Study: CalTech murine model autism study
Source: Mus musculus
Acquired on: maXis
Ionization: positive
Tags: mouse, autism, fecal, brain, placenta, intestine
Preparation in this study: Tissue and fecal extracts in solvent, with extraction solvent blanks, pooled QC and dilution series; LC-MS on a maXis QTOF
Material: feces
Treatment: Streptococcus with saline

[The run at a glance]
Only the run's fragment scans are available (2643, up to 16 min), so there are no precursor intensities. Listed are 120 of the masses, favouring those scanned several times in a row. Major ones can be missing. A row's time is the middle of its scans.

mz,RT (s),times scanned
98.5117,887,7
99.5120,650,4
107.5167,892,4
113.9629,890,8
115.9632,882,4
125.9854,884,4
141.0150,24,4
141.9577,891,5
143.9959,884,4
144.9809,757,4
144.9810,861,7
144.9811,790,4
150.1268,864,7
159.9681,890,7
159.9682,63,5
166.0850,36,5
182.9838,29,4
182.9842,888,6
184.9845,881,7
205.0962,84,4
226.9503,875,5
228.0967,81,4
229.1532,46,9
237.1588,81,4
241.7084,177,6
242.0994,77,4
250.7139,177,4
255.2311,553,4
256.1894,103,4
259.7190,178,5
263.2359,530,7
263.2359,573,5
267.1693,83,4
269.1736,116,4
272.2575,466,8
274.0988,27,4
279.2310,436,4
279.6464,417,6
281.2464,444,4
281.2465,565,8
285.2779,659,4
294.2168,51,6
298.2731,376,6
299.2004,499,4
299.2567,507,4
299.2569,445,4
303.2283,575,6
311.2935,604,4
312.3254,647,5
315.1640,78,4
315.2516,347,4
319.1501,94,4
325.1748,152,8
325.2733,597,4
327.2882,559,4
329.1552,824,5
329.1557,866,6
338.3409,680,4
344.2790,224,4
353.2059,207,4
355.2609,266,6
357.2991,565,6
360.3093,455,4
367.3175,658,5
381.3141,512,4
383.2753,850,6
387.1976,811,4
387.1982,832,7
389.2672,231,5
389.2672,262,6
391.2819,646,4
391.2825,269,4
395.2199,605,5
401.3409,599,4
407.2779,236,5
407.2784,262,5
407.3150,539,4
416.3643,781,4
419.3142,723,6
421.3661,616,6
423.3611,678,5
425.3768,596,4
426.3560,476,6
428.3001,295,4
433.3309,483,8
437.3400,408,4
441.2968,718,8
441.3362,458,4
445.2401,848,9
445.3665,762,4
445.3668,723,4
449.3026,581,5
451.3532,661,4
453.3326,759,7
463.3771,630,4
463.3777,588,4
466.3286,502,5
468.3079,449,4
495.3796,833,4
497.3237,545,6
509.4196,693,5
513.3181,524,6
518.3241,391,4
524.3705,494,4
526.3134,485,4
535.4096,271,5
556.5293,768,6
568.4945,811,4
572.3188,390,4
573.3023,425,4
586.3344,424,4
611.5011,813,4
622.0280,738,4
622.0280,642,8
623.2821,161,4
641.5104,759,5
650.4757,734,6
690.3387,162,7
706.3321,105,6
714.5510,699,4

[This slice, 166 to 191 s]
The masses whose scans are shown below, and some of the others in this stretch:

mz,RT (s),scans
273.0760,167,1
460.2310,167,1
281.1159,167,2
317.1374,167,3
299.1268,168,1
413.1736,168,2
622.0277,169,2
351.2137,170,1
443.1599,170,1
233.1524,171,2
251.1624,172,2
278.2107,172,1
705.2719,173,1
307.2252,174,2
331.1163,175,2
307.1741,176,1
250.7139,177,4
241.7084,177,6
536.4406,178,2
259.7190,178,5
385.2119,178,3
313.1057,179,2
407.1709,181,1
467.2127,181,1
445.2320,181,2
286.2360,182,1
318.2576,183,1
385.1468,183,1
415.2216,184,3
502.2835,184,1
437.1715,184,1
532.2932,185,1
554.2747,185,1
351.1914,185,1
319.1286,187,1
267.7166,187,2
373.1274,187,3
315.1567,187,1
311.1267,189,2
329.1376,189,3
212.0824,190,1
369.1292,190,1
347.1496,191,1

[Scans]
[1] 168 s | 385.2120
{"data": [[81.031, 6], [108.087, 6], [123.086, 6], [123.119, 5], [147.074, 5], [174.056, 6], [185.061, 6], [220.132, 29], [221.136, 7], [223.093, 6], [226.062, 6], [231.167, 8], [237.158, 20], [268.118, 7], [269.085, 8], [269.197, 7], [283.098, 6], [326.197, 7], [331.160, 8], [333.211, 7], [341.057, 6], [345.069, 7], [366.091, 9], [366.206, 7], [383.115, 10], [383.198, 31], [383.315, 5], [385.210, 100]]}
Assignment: The ion is C22H29N2O4+. A better scan would help confirm this.

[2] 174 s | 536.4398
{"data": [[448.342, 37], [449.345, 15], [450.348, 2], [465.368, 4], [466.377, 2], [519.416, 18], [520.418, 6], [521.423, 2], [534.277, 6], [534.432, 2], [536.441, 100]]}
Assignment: Likely formula C31H57N3O4 ([M+H]+, ion C31H58N3O4+). (p = 0.85). Likely class: Steroids and steroid derivatives.
Candidates for C31H57N3O4 [M+H]+, with the chance of each: CC(CCC(=O)NCCCNCCCCN)C1CCC2C3C(O)C(O)C4CC(O)CCC4(C)C3CCC12C (in silico) (0.13) | Spermidine-CA, CC(CCC(=O)NCCCNCCCCN)C1CCC2C3C(O)CC4CC(O)CCC4(C)C3CC(O)C12C (in silico) (0.03) | none of these (0.84)
Fragment ions: 448.342 = C27H46NO4+ | 465.368 = C27H49N2O4+ | 466.377 = C30H48N3O+ | 536.441 = C31H58N3O4+ precursor

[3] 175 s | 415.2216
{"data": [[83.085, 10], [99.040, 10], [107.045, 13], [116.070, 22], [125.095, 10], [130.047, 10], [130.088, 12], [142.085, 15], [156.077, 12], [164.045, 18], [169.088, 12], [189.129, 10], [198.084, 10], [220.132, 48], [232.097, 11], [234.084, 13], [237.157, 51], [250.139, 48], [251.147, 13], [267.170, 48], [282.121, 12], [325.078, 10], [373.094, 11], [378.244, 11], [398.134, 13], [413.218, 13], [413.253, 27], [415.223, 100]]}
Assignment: Ion formula probably C23H31N2O5+. (p = 0.60).
Fragment ions: 83.085 = C6H11+ | 107.045 = C2H7N2O3+ | 116.070 = C5H10NO2+ | 125.095 = C8H13O+ | 142.085 = C7H12NO2+ | 164.045 = C9H8O3+• | 169.088 = C12H11N+• | 220.132 = C13H18NO2+ | 232.097 = C13H14NO3+ | 267.170 = C14H23N2O3+ | 282.121 = C13H18N2O5+• | 415.223 = C23H31N2O5+ precursor

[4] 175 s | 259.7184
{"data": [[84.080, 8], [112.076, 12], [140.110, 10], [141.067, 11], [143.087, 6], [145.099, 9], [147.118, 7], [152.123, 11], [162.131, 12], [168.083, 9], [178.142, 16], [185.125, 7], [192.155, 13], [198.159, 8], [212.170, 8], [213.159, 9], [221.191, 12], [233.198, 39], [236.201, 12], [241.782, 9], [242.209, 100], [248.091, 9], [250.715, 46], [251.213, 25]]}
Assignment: No confident match or formula.

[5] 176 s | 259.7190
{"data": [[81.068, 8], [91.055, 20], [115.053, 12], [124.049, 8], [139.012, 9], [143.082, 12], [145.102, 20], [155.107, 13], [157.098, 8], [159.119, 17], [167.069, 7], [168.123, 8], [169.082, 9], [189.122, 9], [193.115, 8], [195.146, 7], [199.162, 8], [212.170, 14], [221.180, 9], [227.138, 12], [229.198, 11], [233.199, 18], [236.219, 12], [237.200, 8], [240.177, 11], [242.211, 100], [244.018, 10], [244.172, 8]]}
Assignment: No annotation.

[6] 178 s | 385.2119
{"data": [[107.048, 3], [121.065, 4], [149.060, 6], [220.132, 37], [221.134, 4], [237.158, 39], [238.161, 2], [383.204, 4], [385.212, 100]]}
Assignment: The ion is C22H29N2O4+. (p = 0.99).
Fragment ions: 107.048 = C7H7O+ | 121.065 = C8H9O+ | 220.132 = C13H18NO2+ | 237.158 = C13H21N2O2+ | 385.212 = C22H29N2O4+ precursor

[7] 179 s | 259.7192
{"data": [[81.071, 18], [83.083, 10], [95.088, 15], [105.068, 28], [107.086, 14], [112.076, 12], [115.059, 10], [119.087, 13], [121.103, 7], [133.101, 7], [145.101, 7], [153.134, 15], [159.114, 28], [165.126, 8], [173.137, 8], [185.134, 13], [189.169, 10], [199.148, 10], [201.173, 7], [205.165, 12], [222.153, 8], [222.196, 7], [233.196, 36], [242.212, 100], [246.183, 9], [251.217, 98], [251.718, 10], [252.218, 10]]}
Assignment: No confident match or formula.

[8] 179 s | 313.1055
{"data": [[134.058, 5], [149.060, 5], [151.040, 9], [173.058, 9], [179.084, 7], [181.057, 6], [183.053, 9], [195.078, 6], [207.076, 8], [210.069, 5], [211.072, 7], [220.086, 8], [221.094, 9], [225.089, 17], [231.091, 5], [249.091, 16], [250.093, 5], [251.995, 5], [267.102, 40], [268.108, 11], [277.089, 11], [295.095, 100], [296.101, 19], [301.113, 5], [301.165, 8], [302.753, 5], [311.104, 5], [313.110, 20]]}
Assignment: Likely formula C18H16O5 ([M+H]+, ion C18H17O5+). A better scan would help confirm this. (p = 0.73).
Fragment ions: 149.060 = C9H9O2+ | 179.084 = C14H11+ | 221.094 = C16H13O+ | 225.089 = C15H13O2+ | 249.091 = C17H13O2+ | 267.102 = C17H15O3+ | 268.108 = C17H16O3+• | 295.095 = C18H15O4+

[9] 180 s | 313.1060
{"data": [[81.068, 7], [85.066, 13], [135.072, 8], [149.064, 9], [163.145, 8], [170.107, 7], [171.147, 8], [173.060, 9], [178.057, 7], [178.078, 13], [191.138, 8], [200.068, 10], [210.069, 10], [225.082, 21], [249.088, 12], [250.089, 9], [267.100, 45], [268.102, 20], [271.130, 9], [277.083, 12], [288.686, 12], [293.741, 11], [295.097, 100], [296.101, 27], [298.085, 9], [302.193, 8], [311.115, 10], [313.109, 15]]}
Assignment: The ion is C18H17O5+.

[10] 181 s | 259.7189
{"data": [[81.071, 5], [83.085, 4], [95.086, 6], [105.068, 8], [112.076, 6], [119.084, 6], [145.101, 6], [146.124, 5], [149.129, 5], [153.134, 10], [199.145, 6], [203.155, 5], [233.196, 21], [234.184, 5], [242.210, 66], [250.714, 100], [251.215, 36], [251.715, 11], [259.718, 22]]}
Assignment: No confident match or formula.

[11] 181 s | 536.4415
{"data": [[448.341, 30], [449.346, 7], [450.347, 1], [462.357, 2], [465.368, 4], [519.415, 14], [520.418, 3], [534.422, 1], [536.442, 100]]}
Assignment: Likely formula C31H57N3O4 ([M+H]+, ion C31H58N3O4+). (p = 0.86). Likely class: Steroids and steroid derivatives.
Candidates for C31H57N3O4 [M+H]+, with the chance of each: CC(CCC(=O)NCCCNCCCCN)C1CCC2C3C(O)C(O)C4CC(O)CCC4(C)C3CCC12C (in silico) (0.13) | Spermidine-CA, CC(CCC(=O)NCCCNCCCCN)C1CCC2C3C(O)CC4CC(O)CCC4(C)C3CC(O)C12C (in silico) (0.03) | none of these (0.84)
Fragment ions: 448.341 = C27H46NO4+ | 462.357 = C28H48NO4+ | 465.368 = C27H49N2O4+ | 519.415 = C31H55N2O4+ | 536.442 = C31H58N3O4+ precursor

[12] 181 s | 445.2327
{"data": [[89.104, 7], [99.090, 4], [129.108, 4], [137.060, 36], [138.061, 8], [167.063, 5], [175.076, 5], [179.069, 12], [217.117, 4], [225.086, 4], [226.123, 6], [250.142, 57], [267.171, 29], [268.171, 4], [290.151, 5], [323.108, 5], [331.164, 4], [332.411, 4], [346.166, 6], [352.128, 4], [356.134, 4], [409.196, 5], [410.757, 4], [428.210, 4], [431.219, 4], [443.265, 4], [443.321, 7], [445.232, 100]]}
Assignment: Likely formula C24H32N2O6 ([M+H]+, ion C24H33N2O6+).

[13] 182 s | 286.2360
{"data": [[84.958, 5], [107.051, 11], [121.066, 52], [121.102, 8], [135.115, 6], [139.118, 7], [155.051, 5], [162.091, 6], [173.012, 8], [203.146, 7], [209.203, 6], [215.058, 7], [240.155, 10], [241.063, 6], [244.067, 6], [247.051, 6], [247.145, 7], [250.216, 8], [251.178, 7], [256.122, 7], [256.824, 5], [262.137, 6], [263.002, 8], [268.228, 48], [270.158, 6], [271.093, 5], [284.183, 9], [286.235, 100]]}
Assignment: Ion formula probably C16H32NO3+. A better scan would help confirm this.

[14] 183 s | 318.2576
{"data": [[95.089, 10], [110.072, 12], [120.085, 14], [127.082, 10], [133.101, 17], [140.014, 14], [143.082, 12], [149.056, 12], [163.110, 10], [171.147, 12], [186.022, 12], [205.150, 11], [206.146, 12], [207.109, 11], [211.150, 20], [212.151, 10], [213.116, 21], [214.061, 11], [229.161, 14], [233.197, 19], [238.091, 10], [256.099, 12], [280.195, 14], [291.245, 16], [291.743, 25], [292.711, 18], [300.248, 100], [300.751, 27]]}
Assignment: Neutral losses: HCN to 291.245.

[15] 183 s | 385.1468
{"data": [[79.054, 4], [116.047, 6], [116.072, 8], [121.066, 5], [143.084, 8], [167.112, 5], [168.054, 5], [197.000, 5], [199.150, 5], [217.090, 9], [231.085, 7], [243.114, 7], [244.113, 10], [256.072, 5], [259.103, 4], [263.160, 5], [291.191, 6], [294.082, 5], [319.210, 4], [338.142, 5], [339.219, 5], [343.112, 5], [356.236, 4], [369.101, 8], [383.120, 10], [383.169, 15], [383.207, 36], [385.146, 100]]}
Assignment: Ion formula probably C16H26NaO9+. This ion alone may not settle the call.

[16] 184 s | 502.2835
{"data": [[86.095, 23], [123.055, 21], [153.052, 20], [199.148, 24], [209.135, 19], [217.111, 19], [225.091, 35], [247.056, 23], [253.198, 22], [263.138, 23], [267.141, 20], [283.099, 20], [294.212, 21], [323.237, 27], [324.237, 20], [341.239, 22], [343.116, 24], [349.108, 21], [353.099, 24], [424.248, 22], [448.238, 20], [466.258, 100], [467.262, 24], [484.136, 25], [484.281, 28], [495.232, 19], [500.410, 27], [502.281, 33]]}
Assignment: Ion formula probably C25H44NO7S+. A better scan would help confirm this. (p = 0.74).
Candidates for C25H43NO7S [M+H]+, with the chance of each: CC(CC(=O)NCCS(=O)(=O)O)C1CCC2C3C(O)CC4CC(O)CCC4(C)C3CC(O)C12C (0.09) | CC12CCC(O)CC1CC(O)C1C2CC(O)C2(C)C(CCCC(=O)NCCS(=O)(=O)O)CCC12 (0.03) | none of these (0.88)
Fragment ions: 199.148 = C15H19+ | 209.135 = C13H21S+ | 225.091 = C15H13O2+ | 247.056 = C17H11S+ | 253.198 = C16H29S+ | 267.141 = C15H23O2S+ | 283.099 = C14H19O4S+ | 323.237 = C23H31O+ | 324.237 = C15H34NO6+ | 424.248 = C23H38NO4S+ | 466.258 = C25H40NO5S+ | 502.281 = C25H44NO7S+ precursor

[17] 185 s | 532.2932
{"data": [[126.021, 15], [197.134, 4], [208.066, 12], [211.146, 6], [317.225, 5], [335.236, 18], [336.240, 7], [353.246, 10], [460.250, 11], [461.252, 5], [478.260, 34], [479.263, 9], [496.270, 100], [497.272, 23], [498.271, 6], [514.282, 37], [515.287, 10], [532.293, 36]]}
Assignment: Likely formula C26H45NO8S ([M+H]+, ion C26H46NO8S+). (p = 0.95). Likely class: Steroids and steroid derivatives.
Fragment ions: 126.021 = C2H8NO3S+ | 197.134 = C12H21S+ | 211.146 = C16H19+ | 317.225 = C24H29+ | 335.236 = C24H31O+ | 353.246 = C24H33O2+ | 460.250 = C26H38NO4S+ | 478.260 = C26H40NO5S+ | 496.270 = C26H42NO6S+ | 514.282 = C26H44NO7S+ | 532.293 = C26H46NO8S+ precursor

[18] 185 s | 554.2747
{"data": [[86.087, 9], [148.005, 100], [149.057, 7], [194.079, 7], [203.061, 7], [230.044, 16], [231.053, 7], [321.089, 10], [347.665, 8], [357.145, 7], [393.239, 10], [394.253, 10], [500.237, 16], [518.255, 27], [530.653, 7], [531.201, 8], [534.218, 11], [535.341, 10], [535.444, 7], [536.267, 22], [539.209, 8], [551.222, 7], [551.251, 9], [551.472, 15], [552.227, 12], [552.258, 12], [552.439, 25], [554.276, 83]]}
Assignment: Appears at about the same time as scan 17, and the two masses fit one molecule, C26H45NO8S, as [M+H]+ there and [M+Na]+ here. That would make the ion C26H45NNaO8S+.
Fragment ions: 148.005 = C4H6NO3S+ | 149.057 = C7H10NaO2+ | 194.079 = C10H12NO3+ | 231.053 = C6H15O7S+ | 554.276 = C26H45NNaO8S+ precursor

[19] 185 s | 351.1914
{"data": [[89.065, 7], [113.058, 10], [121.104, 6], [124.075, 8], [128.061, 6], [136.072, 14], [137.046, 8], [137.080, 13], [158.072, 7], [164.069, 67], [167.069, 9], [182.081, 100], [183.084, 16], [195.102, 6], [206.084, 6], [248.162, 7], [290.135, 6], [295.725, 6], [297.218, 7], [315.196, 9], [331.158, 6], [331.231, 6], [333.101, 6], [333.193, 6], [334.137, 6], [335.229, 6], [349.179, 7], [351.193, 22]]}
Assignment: Ion formula probably C18H27N2O5+. A better scan would help confirm this. (p = 0.74).
Fragment ions: 113.058 = C6H9O2+ | 124.075 = C7H10NO+ | 137.080 = C5H13O4+ | 167.069 = C9H11O3+ | 182.081 = C9H12NO3+ | 195.102 = C11H15O3+ | 248.162 = C15H22NO2+ | 351.193 = C18H27N2O5+ precursor

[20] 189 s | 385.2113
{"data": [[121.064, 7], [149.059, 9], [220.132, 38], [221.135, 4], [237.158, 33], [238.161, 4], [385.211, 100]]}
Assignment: The ion is C22H29N2O4+. (p = 0.99).
Fragment ions: 121.064 = C8H9O+ | 149.059 = C9H9O2+ | 220.132 = C13H18NO2+ | 237.158 = C13H21N2O2+

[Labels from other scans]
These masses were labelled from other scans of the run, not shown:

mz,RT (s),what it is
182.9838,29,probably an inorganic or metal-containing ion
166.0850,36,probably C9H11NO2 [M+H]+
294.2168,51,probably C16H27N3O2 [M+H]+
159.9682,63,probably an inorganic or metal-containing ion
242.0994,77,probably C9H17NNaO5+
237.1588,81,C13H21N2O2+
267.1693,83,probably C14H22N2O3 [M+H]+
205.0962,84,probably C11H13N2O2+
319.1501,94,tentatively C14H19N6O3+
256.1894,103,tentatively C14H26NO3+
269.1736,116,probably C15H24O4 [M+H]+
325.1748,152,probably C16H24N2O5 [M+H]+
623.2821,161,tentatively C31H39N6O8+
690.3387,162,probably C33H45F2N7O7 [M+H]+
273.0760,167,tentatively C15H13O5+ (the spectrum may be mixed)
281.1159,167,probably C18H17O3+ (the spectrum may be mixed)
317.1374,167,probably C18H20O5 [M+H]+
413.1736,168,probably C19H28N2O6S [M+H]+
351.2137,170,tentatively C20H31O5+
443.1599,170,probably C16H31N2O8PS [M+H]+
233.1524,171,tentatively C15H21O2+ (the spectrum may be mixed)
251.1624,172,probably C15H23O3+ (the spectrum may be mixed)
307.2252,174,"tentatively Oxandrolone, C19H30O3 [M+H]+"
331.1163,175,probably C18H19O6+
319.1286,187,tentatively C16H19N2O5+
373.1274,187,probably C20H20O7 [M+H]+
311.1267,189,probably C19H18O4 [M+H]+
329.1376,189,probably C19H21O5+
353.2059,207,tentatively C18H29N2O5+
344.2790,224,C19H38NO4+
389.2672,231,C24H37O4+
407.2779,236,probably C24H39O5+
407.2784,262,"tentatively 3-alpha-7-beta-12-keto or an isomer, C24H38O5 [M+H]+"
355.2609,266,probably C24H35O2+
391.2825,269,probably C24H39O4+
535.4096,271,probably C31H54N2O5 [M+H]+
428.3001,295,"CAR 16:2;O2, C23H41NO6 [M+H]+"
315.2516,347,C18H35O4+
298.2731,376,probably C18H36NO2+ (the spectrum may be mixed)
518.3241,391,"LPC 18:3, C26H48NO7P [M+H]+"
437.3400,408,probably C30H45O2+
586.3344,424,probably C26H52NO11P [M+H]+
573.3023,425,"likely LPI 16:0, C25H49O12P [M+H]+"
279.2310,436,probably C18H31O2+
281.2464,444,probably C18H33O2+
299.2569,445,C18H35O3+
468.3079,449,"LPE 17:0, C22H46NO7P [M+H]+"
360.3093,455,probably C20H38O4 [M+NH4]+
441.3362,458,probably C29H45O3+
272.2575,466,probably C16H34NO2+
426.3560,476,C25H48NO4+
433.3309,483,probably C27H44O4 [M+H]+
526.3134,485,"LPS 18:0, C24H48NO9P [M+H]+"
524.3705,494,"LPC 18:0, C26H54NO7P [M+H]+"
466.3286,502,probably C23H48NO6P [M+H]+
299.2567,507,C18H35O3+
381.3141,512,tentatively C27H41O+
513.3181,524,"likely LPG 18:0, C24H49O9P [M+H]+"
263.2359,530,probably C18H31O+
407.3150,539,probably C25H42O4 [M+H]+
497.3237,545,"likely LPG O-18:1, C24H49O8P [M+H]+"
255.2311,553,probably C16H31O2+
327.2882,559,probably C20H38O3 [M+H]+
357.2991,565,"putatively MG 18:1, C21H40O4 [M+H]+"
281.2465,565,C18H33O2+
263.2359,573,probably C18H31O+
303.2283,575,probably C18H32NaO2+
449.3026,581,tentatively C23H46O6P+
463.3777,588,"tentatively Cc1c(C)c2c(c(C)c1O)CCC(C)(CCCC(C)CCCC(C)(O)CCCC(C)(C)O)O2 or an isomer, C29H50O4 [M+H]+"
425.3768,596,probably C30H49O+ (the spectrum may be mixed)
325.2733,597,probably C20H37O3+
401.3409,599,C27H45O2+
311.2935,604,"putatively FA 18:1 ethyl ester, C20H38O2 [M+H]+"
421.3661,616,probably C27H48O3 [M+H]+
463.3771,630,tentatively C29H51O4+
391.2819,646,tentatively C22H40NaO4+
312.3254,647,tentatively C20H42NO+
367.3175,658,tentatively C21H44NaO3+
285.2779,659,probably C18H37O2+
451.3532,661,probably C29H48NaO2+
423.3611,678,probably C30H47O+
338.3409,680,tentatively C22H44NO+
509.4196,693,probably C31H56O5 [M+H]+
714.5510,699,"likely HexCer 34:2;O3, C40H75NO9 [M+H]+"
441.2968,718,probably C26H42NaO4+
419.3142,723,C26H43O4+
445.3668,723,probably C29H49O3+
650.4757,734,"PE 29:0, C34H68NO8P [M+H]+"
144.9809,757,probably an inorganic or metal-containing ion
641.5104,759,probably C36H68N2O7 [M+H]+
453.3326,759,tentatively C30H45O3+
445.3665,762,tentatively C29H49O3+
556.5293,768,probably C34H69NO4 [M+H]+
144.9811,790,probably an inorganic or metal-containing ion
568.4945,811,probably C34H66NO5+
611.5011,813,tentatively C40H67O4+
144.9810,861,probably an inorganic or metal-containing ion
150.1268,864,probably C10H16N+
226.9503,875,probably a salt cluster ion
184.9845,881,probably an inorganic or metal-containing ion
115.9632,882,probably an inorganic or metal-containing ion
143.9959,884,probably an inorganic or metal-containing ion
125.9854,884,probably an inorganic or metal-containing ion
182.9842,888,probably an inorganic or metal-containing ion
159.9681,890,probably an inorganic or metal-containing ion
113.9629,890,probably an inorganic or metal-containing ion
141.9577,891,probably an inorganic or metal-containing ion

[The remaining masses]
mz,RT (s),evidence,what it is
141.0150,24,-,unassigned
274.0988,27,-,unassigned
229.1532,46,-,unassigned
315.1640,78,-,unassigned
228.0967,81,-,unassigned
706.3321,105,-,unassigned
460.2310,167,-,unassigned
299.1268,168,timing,probably [M+H-H2O]+ of the molecule that gives 317.1374 (C18H20O5)
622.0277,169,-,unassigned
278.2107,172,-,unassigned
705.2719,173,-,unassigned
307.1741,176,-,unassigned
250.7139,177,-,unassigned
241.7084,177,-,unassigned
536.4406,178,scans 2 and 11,probably C31H57N3O4 [M+H]+
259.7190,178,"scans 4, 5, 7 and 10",unassigned
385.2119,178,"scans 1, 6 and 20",probably C22H29N2O4+
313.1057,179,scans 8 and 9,probably C18H16O5 [M+H]+
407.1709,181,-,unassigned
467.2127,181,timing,probably [M+Na]+ of the molecule that gives 445.2320 (C24H32N2O6)
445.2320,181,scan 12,probably C24H32N2O6 [M+H]+
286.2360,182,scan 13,tentatively C16H32NO3+
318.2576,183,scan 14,unassigned
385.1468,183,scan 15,tentatively C16H26NaO9+
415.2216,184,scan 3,tentatively C23H31N2O5+
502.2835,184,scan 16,tentatively C25H44NO7S+
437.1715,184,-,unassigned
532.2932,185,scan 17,probably C26H45NO8S [M+H]+
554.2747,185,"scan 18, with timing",probably [M+Na]+ of the molecule that gives 532.2932 (C26H45NO8S)
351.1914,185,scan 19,tentatively C18H27N2O5+
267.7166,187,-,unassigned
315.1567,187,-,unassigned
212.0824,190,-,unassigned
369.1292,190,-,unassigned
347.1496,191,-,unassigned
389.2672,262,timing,probably [M+H-H2O]+ of the molecule that gives 407.2784 (tentatively 3-alpha-7-beta-12-keto or an isomer)
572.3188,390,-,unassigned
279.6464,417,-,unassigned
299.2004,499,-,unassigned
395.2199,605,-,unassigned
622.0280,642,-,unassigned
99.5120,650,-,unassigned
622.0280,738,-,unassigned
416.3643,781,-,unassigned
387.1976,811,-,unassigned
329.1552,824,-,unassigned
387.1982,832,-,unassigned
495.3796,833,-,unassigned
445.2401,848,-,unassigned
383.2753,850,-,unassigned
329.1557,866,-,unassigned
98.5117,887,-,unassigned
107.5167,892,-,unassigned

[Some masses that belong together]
- At 167 s, 2 masses probably come from one molecule, C18H20O5: 317.1374 [M+H]+ and 299.1268 [M+H-H2O]+.
- At 181 s, 2 masses probably come from one molecule, C24H32N2O6: 445.2320 [M+H]+ and 467.2127 [M+Na]+.
- At 185 s, 2 masses probably come from one molecule, C26H45NO8S: 532.2932 [M+H]+ and 554.2747 [M+Na]+.
- At 262 s, 2 masses probably come from one molecule, tentatively 3-alpha-7-beta-12-keto or an isomer (C24H38O5): 407.2784 [M+H]+ and 389.2672 [M+H-H2O]+.